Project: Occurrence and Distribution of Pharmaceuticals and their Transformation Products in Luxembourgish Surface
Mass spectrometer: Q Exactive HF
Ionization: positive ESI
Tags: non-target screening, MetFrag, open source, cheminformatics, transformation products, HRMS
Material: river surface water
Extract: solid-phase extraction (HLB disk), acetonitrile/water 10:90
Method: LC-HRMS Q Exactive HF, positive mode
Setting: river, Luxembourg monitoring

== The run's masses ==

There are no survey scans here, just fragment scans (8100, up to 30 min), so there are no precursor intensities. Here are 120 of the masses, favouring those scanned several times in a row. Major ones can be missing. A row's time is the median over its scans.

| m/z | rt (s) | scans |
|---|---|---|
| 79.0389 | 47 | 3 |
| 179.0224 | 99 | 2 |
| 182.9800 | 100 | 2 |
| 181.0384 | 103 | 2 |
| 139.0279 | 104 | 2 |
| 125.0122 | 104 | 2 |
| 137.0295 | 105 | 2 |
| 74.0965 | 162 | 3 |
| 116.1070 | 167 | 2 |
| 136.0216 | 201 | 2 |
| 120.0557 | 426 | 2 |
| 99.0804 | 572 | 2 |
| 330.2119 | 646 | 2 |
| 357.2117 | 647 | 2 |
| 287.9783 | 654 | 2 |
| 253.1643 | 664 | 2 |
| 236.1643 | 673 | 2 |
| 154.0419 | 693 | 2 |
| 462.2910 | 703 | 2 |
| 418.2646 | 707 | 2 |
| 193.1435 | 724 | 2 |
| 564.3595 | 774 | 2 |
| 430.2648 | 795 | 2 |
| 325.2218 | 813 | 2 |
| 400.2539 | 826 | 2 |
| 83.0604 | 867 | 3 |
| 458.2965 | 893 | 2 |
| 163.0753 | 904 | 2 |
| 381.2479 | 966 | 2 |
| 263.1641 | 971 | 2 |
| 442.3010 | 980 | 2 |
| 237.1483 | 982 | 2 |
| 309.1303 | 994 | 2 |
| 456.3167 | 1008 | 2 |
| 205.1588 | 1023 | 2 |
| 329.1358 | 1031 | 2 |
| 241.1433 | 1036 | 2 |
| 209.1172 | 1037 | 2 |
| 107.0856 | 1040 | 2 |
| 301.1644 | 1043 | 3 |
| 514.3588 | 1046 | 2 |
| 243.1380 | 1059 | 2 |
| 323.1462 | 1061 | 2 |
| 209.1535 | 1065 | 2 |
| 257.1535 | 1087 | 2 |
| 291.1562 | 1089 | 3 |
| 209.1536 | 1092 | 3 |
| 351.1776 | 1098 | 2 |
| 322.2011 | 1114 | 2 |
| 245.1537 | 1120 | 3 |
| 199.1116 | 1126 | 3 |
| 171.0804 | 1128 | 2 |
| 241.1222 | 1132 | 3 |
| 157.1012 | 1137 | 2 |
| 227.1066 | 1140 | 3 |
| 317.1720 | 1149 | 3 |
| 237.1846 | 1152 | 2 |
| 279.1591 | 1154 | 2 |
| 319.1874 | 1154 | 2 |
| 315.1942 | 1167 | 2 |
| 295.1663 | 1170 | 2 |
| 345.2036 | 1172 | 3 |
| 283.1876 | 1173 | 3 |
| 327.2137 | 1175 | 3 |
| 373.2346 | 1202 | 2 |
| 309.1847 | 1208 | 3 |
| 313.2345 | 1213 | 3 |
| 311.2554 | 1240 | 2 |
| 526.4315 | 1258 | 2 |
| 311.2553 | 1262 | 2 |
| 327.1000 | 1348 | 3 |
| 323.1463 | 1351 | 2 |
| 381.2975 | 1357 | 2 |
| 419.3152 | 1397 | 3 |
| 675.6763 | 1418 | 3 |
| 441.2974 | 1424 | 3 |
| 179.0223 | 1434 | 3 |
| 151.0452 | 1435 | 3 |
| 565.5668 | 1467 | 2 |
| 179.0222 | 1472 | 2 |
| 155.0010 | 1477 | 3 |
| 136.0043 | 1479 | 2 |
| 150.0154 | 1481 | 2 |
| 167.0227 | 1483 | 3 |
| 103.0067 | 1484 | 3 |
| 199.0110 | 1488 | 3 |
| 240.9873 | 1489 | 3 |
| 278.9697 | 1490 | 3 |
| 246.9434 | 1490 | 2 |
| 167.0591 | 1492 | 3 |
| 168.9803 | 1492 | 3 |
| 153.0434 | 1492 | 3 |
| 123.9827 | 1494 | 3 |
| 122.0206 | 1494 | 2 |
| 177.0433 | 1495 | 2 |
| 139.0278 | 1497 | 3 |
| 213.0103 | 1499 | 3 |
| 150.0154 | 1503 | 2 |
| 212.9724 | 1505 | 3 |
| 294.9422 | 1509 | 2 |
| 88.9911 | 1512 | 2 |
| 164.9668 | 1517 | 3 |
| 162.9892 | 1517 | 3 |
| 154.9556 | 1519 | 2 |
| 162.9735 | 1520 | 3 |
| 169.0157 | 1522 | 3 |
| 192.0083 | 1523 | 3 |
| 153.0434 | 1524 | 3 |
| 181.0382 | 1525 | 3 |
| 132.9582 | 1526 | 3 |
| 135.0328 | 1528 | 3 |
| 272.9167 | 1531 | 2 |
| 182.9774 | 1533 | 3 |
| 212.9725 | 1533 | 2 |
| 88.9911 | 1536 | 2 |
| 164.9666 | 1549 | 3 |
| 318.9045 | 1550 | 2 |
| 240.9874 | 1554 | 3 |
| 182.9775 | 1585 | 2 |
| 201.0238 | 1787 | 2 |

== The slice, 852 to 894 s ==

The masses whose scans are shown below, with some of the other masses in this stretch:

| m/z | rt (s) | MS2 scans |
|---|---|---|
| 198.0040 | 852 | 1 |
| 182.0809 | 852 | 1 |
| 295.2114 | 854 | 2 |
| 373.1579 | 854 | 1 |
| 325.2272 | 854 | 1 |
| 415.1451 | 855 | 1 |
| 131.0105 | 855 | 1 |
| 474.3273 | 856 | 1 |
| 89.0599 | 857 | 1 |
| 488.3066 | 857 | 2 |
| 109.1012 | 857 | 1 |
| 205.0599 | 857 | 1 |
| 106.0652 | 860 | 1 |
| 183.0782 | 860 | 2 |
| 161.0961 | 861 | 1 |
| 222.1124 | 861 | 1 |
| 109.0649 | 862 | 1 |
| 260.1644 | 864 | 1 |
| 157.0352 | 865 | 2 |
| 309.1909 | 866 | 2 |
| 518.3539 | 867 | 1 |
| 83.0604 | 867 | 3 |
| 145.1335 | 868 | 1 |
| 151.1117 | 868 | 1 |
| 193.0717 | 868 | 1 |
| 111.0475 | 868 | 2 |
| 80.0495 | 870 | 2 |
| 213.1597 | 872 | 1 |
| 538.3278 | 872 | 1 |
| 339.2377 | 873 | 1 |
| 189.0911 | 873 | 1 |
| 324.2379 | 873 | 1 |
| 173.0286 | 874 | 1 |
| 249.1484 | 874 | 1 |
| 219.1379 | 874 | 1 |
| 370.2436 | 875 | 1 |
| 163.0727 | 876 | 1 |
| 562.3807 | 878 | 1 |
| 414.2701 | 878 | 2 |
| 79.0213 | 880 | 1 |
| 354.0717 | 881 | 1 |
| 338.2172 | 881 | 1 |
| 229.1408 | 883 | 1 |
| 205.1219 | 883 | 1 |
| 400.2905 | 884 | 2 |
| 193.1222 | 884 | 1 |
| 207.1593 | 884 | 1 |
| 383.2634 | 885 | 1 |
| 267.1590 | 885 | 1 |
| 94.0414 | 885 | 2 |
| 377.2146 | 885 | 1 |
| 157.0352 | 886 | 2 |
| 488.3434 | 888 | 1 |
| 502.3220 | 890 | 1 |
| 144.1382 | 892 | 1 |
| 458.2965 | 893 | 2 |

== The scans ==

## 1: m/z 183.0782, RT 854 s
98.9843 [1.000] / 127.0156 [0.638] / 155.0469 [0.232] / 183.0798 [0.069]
C6H15O4P, seen as [M+H]+; assigned to Triethyl phosphate, CCOP(=O)(OCC)OCC. Confidence 0.98. Class: Organic phosphoric acids and derivatives.
Chance of each structure for C6H15O4P [M+H]+:
- Triethyl phosphate, CCOP(=O)(OCC)OCC 0.98
- other 0.02
Peaks:
- 98.9843 H4O4P+ (loss of C6H12)
- 127.0156 C2H8O4P+ (loss of C4H8)
- 155.0469 C4H12O4P+ (loss of C2H4)
- 183.0798 precursor

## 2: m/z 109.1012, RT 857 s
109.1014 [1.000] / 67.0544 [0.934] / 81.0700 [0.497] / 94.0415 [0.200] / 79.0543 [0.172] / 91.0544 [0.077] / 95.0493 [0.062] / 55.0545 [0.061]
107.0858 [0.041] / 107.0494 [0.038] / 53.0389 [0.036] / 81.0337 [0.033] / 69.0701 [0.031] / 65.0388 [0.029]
Composition C8H13+; not identified further. Possibly formed in the source. Confidence 1.00.
Peaks:
- 55.0545 C4H7+ (loss of C4H6)
- 67.0544 C5H7+ (loss of C3H6)
- 79.0543 C6H7+ (loss of C2H6)
- 81.0700 C6H9+ (loss of C2H4)
- 109.1014 precursor

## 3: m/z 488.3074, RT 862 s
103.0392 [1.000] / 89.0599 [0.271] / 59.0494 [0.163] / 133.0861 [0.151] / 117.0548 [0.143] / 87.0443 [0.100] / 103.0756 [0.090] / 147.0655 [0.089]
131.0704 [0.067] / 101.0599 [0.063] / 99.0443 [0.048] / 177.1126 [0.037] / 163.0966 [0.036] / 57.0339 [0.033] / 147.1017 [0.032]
C21H46NO11+; most likely C21H42O11 as [M+NH4]+. No structure assigned. Confidence 0.98.
Chance of each structure for C21H42O11 [M+NH4]+:
- CCOC(=O)COCCOCCOCCOCCOCCOCCOCCOCCOC 0.10
- CCOCCOCCOCCOCCOCCOCCOCCOCCOCC(=O)OC 0.05
- CC(C)(C)OC(=O)COCCOCCOCCOCCOCCOCCOCCOCO (in silico) 0.04
- other 0.81
Peaks:
- 59.0494 C3H7O+
- 87.0443 C4H7O2+
- 89.0599 C4H9O2+
- 99.0443 C5H7O2+
- 101.0599 C5H9O2+
- 103.0392 C4H7O3+
- 103.0756 C5H11O2+
- 117.0548 C5H9O3+
- 131.0704 C6H11O3+
- 133.0861 C6H13O3+
- 147.0655 C6H11O4+

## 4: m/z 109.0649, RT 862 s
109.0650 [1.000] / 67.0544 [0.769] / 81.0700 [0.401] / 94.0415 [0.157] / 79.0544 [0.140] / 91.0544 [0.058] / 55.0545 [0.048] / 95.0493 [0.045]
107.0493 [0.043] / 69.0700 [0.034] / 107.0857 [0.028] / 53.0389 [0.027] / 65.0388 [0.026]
Composition C7H9O+; not identified further. Confidence 1.00.
Peaks:
- 55.0545 C4H7+ (loss of C3H2O)
- 67.0544 C5H7+ (loss of C2H2O)
- 79.0544 C6H7+ (loss of CH2O)
- 81.0700 C6H9+ (loss of CO)
- 91.0544 C7H7+ (loss of H2O)
- 94.0415 C6H6O+•
- 95.0493 C6H7O+ (loss of CH2)
- 109.0650 precursor

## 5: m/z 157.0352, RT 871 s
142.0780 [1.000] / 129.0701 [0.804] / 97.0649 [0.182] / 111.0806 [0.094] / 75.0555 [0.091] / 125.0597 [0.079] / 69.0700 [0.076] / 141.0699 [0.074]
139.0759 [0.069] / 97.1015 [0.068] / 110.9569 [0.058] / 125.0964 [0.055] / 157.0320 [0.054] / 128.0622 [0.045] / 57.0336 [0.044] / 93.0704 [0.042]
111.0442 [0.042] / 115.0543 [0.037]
Ion formula probably C4H13O2S2+. This ion alone may not settle the call.

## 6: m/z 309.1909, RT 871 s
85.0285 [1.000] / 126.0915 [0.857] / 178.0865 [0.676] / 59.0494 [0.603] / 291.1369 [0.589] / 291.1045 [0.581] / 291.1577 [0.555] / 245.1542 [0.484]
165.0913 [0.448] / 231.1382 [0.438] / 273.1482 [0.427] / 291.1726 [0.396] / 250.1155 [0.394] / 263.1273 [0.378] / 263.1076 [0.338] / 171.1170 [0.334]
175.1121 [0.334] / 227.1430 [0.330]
Composition C14H29O7+; not identified further. A better scan would help confirm this.

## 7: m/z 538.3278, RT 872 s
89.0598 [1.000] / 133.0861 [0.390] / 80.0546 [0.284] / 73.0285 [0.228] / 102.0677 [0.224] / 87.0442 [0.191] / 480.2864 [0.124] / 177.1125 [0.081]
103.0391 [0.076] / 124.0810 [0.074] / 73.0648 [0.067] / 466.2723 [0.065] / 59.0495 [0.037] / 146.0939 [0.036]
Low-mass fragments fit 133.0861 C6H13O3+, 103.0391 C4H7O3+, 89.0598 C4H9O2+, 87.0442 C4H7O2+, 73.0648 C4H9O+, 73.0285 C3H5O2+. Commonly read as 133.0861 (polyethylene glycol unit), 89.0598 (polyethylene glycol unit), though other structures fit.

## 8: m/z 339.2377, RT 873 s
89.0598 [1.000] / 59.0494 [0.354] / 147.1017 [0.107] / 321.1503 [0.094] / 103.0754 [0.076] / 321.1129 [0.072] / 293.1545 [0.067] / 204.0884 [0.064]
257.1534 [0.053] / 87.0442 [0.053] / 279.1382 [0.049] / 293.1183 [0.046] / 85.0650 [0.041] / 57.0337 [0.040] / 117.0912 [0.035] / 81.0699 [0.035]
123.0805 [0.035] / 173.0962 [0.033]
C16H35O7+; most likely C16H34O7 as [M+H]+. No structure assigned. Confidence 0.88. Class: Organooxygen compounds.
Peaks:
- 57.0337 C3H5O+
- 59.0494 C3H7O+
- 85.0650 C5H9O+
- 87.0442 C4H7O2+
- 89.0598 C4H9O2+
- 103.0754 C5H11O2+
- 147.1017 C7H15O3+ (loss of C9H20O4)

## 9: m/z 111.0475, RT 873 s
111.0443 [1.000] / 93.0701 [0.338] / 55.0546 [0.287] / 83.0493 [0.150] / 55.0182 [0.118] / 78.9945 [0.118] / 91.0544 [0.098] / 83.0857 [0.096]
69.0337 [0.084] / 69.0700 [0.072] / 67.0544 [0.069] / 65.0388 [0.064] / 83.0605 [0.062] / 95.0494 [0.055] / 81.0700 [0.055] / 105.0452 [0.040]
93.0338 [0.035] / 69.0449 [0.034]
Not annotated.

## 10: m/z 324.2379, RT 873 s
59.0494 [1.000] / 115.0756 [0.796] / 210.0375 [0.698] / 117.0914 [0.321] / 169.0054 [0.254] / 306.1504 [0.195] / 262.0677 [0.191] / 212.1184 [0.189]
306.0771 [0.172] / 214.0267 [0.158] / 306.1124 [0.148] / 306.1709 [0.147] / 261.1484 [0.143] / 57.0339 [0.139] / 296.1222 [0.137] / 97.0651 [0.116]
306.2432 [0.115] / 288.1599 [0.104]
Ion formula probably C15H34NO6+.

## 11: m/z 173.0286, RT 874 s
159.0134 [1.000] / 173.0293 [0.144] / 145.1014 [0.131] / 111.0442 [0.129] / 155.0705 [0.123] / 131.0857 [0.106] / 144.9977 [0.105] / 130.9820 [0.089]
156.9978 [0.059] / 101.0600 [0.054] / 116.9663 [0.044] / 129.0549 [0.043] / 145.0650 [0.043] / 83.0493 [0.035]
Neutral losses: C2H4 to 144.9977. Low-mass fragments fit 111.0442 C6H7O2+, 101.0600 C5H9O2+.

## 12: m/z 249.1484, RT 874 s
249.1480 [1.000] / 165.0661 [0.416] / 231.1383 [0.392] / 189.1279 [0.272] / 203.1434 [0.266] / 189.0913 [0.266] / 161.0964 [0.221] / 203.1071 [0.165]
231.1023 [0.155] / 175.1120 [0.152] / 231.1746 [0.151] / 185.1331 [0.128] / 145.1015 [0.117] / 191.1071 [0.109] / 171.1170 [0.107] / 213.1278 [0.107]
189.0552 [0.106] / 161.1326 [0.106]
C15H21O3+; most likely C15H20O3 as [M+H]+. No structure assigned. Confidence 0.81. Class: Prenol lipids.
Peaks:
- 145.1015 C11H13+ (loss of C4H8O3)
- 161.0964 C11H13O+ (loss of C4H8O2)
- 161.1326 C12H17+ (loss of C3H4O3)
- 171.1170 C13H15+ (loss of C2H6O3)
- 175.1120 C12H15O+ (loss of C3H6O2)
- 185.1331 C14H17+ (loss of CH2O2 + H2O)
- 189.0913 C12H13O2+ (loss of C3H8O)
- 189.1279 C13H17O+ (loss of C2H4O2)
- 191.1071 C12H15O2+ (loss of C3H6O)
- 203.1071 C13H15O2+ (loss of C2H6O)
- 203.1434 C14H19O+ (loss of CH2O2)
- 213.1278 C15H17O+ (loss of 2 H2O)
- 231.1383 C15H19O2+ (loss of H2O)
- 249.1480 precursor

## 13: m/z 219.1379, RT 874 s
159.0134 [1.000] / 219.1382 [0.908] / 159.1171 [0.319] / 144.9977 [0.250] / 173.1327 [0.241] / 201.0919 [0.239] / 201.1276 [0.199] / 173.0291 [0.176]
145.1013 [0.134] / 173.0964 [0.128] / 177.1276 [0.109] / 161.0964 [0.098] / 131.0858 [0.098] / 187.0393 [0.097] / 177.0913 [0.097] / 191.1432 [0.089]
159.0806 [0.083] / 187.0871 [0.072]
Composition C14H19O2+; not identified further. Possibly formed in the source.

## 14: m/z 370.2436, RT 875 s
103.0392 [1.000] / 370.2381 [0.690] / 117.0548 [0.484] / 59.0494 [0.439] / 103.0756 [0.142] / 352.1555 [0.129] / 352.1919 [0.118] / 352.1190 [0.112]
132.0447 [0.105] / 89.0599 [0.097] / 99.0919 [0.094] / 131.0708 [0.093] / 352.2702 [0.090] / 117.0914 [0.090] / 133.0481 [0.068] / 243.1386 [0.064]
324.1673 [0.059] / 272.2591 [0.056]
Candidate ion formulas, none certain: C16H36NO8+, score 0.27. Low-mass fragments fit 131.0708 C6H11O3+, 117.0914 C6H13O2+, 117.0548 C5H9O3+, 103.0756 C5H11O2+, 103.0392 C4H7O3+, 99.0919 C5H11N2+, 89.0599 C4H9O2+, 59.0494 C3H7O+.

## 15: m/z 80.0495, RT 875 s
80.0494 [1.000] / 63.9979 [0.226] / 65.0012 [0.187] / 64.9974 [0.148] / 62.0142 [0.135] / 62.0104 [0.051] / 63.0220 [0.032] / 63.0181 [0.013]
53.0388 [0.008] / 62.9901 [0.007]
Ion formula probably C5H6N+.

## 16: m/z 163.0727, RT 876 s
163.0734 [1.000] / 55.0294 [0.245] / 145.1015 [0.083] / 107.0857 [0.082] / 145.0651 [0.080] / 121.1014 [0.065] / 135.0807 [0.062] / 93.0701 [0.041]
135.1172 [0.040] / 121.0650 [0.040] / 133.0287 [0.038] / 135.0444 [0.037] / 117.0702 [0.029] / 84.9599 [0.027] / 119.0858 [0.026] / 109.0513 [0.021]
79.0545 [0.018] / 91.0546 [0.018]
Low-mass fragments fit 121.0650 C8H9O+, 109.0513 C4H5N4+, 107.0857 C8H11+, 93.0701 C7H9+, 91.0546 C7H7+, 79.0545 C6H7+, 55.0294 C2H3N2+.

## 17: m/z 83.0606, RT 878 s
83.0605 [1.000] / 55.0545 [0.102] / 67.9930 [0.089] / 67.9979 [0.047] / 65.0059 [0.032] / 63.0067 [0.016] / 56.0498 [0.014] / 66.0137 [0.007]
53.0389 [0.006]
C4H7N2+; most likely C4H6N2 as [M+H]+. No structure assigned.

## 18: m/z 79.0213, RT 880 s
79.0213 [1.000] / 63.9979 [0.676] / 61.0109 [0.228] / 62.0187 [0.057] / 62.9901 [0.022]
C2H6OS, seen as [M+H]+; assigned to Dimethyl sulfoxide, C[S+](C)[O-]. Confidence 0.90.
Chance of each structure for C2H6OS [M+H]+:
- Dimethyl sulfoxide, C[S+](C)[O-] 0.90
- other 0.10
Peaks:
- 61.0109 C2H5S+ (loss of H2O)
- 79.0213 precursor

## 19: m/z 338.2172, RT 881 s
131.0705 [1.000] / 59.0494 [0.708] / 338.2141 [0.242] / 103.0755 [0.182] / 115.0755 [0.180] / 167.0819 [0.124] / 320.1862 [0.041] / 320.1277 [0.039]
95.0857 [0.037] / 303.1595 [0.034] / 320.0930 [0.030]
Ion formula probably C15H32NO7+. Confidence 0.75.
Peaks:
- 59.0494 C3H7O+
- 103.0755 C5H11O2+
- 115.0755 C6H11O2+
- 131.0705 C6H11O3+
- 338.2141 precursor

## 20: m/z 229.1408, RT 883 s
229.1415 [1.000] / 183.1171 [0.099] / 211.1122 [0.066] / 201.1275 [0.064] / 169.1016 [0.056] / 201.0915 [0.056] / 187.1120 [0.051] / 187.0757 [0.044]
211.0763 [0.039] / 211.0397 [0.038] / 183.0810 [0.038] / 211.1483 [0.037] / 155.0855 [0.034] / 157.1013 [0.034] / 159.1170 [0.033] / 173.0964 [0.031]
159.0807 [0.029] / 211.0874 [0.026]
Composition C10H22NaO4+; not identified further. This ion alone may not settle the call.

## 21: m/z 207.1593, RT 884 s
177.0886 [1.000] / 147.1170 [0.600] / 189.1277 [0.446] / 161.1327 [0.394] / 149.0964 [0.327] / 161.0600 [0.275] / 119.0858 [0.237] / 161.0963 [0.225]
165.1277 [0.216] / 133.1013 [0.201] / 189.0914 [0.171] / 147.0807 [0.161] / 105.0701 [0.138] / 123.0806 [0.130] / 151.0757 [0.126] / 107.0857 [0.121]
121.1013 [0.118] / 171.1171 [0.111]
Composition C10H23O4+; not identified further. A better scan would help confirm this. Some main peaks are unassigned, so the spectrum may be mixed.

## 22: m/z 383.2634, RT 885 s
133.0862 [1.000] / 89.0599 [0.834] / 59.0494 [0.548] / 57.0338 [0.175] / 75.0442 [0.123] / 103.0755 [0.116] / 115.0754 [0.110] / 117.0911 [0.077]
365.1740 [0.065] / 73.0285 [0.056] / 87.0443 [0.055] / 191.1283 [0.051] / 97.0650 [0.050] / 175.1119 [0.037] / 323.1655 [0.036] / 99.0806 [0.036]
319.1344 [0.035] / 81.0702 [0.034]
C18H39O8+; most likely C18H38O8 as [M+H]+. No structure assigned. Confidence 0.85.
Peaks:
- 57.0338 C3H5O+
- 59.0494 C3H7O+
- 73.0285 C3H5O2+
- 75.0442 C3H7O2+
- 87.0443 C4H7O2+
- 89.0599 C4H9O2+
- 97.0650 C6H9O+
- 103.0755 C5H11O2+
- 115.0754 C6H11O2+
- 117.0911 C6H13O2+
- 133.0862 C6H13O3+
- 191.1283 C9H19O4+ (loss of C9H20O4)

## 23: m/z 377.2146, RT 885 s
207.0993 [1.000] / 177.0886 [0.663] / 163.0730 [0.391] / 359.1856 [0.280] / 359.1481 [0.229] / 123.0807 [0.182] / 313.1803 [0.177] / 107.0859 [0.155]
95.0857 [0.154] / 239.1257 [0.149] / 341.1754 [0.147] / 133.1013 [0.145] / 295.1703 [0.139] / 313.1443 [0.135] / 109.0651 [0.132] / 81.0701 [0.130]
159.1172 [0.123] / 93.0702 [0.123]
Tentatively COCN(CO)c1nc(N(COC)COC)nc(N(COC)COC)n1 (C14H28N6O6, [M+H]+). Confidence 0.60.
Chance of each structure for C14H28N6O6 [M+H]+:
- COCN(CO)c1nc(N(COC)COC)nc(N(COC)COC)n1 0.60
- COCN(COC)c1nc(N(COC)COC)nc(N(COC)OC)n1 0.04
- other 0.36
Peaks:
- 81.0701 C6H9+
- 93.0702 C7H9+
- 95.0857 C7H11+
- 107.0859 C8H11+
- 109.0651 C7H9O+
- 123.0807 C8H11O+
- 133.1013 C10H13+
- 163.0730 C6H7N6+
- 177.0886 C7H9N6+
- 207.0993 C8H11N6O+

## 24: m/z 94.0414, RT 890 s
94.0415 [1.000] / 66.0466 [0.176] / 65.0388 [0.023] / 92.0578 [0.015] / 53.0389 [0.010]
Neutral losses: CO to 66.0466. Low-mass fragments fit 65.0388 C5H5+, 53.0389 C4H5+.

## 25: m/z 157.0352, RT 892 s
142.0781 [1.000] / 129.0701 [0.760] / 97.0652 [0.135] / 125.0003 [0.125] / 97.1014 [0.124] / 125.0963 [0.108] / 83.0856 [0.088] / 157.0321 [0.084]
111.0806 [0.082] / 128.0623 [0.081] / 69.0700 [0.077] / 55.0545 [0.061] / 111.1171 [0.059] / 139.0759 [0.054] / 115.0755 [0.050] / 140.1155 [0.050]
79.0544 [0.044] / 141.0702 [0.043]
Ion formula probably C4H13O2S2+. This ion alone may not settle the call.

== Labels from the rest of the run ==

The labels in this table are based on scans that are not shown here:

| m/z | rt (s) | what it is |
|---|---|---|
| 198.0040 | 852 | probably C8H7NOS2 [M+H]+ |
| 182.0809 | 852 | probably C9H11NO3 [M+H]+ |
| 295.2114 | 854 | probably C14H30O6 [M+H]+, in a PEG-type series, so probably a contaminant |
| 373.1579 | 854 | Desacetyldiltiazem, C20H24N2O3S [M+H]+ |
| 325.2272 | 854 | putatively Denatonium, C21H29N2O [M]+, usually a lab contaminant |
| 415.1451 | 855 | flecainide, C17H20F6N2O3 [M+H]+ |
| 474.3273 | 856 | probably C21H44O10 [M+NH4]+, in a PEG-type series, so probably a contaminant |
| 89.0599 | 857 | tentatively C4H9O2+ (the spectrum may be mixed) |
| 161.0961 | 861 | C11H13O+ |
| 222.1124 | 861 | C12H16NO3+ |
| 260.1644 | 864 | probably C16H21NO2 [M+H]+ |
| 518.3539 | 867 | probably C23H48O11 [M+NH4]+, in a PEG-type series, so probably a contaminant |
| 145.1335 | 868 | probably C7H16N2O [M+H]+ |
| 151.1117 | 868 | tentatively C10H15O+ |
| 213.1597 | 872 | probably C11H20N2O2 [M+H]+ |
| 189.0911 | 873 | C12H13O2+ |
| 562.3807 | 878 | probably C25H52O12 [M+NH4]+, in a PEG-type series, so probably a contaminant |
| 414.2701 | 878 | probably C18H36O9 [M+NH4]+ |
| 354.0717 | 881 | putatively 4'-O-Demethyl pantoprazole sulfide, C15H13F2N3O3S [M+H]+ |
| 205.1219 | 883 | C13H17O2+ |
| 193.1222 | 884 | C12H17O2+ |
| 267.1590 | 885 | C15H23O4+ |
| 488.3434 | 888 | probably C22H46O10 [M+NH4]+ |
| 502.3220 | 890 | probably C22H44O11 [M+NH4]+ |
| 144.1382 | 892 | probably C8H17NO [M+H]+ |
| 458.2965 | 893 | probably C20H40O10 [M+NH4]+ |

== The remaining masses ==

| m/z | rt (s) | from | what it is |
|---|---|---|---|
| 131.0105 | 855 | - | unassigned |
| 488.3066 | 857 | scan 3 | probably C21H42O11 [M+NH4]+ |
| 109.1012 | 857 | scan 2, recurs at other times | C8H13+ (perhaps background, or a peak's tail) |
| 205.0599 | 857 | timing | probably [M+Na]+ of the molecule that gives 183.0782 (Triethyl phosphate), usually a lab contaminant |
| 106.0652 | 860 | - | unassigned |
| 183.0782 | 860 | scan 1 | Triethyl phosphate, C6H15O4P [M+H]+, usually a lab contaminant |
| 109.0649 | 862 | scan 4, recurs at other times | C7H9O+ (perhaps background, or a peak's tail) |
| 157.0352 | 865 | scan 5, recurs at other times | tentatively C4H13O2S2+ (perhaps background, or a peak's tail) |
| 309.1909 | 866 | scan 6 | probably C14H29O7+ |
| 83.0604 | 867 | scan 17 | probably C4H6N2 [M+H]+ |
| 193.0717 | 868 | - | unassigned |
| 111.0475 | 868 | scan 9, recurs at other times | unassigned (perhaps background, or a peak's tail) |
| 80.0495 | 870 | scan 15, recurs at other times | tentatively C5H6N+ (perhaps background, or a peak's tail) |
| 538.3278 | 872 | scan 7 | unassigned |
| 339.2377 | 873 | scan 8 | probably C16H34O7 [M+H]+, in a PEG-type series, so probably a contaminant |
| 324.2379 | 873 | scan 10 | tentatively C15H34NO6+ |
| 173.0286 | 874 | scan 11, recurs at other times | unassigned (perhaps background, or a peak's tail) |
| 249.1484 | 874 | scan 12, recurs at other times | probably C15H20O3 [M+H]+ (perhaps background, or a peak's tail) |
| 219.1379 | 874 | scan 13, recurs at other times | probably C14H19O2+ (perhaps background, or a peak's tail) |
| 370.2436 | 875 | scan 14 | unassigned |
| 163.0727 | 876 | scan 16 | unassigned |
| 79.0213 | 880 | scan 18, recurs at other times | Dimethyl sulfoxide, C2H6OS [M+H]+, usually a lab contaminant (perhaps background, or a peak's tail) |
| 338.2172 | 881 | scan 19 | tentatively C15H32NO7+ |
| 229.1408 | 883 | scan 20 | probably C10H22NaO4+ |
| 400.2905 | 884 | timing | probably [M+NH4]+ of the molecule that gives 383.2634 (C18H38O8), in a PEG-type series, so probably a contaminant |
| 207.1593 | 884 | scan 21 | probably C10H23O4+ (the spectrum may be mixed), in a PEG-type series, so probably a contaminant |
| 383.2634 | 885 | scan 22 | probably C18H38O8 [M+H]+, in a PEG-type series, so probably a contaminant |
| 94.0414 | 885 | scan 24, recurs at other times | unassigned (perhaps background, or a peak's tail) |
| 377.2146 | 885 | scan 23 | tentatively COCN(CO)c1nc(N(COC)COC)nc(N(COC)COC)n1, C14H28N6O6 [M+H]+, usually a lab contaminant |
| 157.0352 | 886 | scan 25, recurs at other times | tentatively C4H13O2S2+ (perhaps background, or a peak's tail) |

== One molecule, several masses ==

- At 860 s, 2 masses probably come from one molecule, Triethyl phosphate (C6H15O4P), usually a lab contaminant: 183.0782 [M+H]+ and 205.0599 [M+Na]+.
- At 885 s, 2 masses probably come from one molecule, C18H38O8, in a PEG-type series, so probably a contaminant: 383.2634 [M+H]+ and 400.2905 [M+NH4]+.